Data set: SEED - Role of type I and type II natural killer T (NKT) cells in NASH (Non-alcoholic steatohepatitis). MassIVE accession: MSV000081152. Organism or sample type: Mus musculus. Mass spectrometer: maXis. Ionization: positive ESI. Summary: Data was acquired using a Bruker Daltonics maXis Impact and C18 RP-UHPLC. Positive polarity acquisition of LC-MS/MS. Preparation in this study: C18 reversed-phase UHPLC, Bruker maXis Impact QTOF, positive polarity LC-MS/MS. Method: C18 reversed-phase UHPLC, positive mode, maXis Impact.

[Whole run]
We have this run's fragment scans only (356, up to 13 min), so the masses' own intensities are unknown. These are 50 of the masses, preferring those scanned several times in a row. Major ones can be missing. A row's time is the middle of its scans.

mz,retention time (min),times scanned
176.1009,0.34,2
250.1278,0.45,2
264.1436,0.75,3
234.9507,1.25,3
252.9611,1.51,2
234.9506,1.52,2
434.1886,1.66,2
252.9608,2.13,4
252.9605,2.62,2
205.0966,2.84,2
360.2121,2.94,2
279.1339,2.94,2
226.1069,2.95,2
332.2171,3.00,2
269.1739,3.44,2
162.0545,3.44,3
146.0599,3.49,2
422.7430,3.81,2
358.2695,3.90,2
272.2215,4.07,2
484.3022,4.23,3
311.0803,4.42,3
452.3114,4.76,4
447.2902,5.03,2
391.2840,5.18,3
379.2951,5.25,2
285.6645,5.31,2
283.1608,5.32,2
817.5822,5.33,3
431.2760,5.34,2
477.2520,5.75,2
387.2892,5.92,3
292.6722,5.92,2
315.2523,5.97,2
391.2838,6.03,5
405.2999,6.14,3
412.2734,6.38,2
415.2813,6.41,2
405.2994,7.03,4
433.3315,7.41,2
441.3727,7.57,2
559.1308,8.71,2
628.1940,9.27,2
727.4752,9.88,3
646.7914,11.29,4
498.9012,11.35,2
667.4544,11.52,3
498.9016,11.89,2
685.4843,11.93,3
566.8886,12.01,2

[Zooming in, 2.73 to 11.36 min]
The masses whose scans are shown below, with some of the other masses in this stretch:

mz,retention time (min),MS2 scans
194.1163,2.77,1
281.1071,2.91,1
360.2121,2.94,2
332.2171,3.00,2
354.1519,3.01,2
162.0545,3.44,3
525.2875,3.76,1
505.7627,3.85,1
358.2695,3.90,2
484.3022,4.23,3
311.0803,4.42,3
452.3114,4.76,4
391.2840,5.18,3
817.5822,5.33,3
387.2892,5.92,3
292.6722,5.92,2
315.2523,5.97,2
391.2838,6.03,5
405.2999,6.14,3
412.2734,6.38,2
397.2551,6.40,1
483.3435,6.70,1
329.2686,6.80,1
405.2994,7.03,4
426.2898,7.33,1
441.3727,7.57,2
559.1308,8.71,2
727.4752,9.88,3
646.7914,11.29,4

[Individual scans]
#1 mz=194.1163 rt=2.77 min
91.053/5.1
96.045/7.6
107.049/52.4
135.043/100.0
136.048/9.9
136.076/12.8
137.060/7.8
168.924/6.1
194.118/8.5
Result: Ion formula probably C11H16NO2+. A better scan would help confirm this.
Peak assignments: 91.053: C7H7+; 96.045: C5H6NO+; 107.049: C7H7O+; 135.043: C8H7O2+; 136.076: C8H10NO+; 137.060: C8H9O2+; 194.118: C11H16NO2+ (precursor)

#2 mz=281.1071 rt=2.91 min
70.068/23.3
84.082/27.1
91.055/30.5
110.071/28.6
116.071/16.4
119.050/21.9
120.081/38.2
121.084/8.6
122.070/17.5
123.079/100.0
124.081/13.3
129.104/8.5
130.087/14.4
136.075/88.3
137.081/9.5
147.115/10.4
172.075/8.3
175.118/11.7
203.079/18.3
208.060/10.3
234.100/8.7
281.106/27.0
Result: Fragments with one fitting formula: 137.081 C5H13O4+, 110.071 C5H8N3+, 91.055 C7H7+. Formula: undetermined. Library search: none.

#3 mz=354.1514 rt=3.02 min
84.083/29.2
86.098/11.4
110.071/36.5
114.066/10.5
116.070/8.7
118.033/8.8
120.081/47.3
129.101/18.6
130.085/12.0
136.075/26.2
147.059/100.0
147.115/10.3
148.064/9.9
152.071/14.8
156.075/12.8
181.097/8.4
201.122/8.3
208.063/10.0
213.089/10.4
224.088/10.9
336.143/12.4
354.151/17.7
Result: Fragments with one fitting formula: 152.071 C8H10NO2+, 136.075 C8H10NO+, 120.081 C8H10N+, 114.066 C4H8N3O+, 110.071 C5H8N3+. Formula: undetermined. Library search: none.

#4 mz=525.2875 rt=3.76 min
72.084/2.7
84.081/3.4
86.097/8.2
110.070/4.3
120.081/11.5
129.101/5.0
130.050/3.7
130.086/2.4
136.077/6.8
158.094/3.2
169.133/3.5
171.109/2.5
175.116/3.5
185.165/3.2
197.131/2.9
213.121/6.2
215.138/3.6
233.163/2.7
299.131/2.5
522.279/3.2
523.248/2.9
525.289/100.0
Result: Fragments with one fitting formula: 169.133 C9H17N2O+, 130.050 C5H8NO3+, 120.081 C8H10N+, 86.097 C5H12N+, 84.081 C5H10N+. Formula: undetermined. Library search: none.

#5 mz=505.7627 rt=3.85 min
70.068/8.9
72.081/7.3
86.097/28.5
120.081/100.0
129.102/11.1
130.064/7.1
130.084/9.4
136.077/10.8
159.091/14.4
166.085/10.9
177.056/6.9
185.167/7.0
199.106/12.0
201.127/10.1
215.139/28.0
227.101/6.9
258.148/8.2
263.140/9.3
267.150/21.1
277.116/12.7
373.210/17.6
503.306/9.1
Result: Fragments with one fitting formula: 159.091 C10H11N2+, 129.102 C6H13N2O+, 120.081 C8H10N+, 86.097 C5H12N+, 72.081 C4H10N+. Formula: undetermined. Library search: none.

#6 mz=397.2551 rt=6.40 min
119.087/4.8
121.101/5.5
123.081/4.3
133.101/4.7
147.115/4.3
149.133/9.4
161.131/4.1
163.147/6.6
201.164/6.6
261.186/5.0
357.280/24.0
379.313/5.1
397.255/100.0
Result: Fragments with one fitting formula: 163.147 C12H19+, 149.133 C11H17+, 133.101 C10H13+, 121.101 C9H13+. Formula: undetermined. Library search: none.

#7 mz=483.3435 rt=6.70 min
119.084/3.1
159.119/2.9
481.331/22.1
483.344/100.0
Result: Ion formula probably C29H48NaO4+. A better scan would help confirm this.

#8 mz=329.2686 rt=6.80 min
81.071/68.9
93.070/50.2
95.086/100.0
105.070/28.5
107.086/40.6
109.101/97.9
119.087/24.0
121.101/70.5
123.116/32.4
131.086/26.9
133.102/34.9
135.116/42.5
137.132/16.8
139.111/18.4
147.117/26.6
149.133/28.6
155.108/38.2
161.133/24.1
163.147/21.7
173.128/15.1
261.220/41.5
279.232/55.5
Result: Composition C19H37O4+; not identified further.
Peak assignments: 81.071: C6H9+; 93.070: C7H9+; 105.070: C8H9+; 107.086: C8H11+; 109.101: C8H13+; 121.101: C9H13+; 123.116: C9H15+; 131.086: C10H11+; 133.102: C10H13+; 135.116: C10H15+; 137.132: C10H17+; 139.111: C9H15O+; 147.117: C11H15+; 149.133: C11H17+; 161.133: C12H17+; 261.220: C18H29O+; 279.232: C18H31O2+

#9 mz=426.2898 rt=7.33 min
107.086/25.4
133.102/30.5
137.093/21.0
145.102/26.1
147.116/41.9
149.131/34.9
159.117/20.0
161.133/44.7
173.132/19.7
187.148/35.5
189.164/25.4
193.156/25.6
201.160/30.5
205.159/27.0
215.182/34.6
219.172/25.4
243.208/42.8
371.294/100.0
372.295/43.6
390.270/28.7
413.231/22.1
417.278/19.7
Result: Fragments with one fitting formula: 173.132 C13H17+, 161.133 C12H17+, 159.117 C12H15+. Formula: undetermined. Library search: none.

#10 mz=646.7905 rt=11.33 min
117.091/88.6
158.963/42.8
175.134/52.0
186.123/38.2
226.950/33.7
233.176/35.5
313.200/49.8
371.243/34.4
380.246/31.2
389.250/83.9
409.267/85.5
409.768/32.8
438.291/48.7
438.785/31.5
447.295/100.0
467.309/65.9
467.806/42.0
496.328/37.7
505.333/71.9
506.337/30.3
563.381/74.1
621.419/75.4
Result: Fragments with one fitting formula: 117.091 C6H13O2+. Formula: undetermined. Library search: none.

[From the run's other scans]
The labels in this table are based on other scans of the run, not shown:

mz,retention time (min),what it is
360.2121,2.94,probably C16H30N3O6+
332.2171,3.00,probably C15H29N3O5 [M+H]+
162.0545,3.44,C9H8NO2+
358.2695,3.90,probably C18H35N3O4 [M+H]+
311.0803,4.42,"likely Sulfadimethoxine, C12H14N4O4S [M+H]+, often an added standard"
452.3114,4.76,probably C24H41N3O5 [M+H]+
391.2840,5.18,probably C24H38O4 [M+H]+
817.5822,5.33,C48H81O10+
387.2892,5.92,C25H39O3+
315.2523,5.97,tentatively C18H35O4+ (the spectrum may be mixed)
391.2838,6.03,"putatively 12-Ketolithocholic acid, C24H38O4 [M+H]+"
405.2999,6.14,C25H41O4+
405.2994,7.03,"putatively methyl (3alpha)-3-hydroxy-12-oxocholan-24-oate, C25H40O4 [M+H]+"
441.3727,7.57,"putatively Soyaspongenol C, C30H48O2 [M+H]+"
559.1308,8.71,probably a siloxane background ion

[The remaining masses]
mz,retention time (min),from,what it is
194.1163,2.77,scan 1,tentatively C11H16NO2+
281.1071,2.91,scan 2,no label
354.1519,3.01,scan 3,no label
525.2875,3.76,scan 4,no label
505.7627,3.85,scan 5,no label
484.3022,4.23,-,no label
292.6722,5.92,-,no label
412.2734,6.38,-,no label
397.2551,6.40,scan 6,no label
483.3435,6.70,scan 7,tentatively C29H48NaO4+
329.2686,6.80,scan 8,C19H37O4+
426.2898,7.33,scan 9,no label
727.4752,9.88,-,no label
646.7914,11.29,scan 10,no label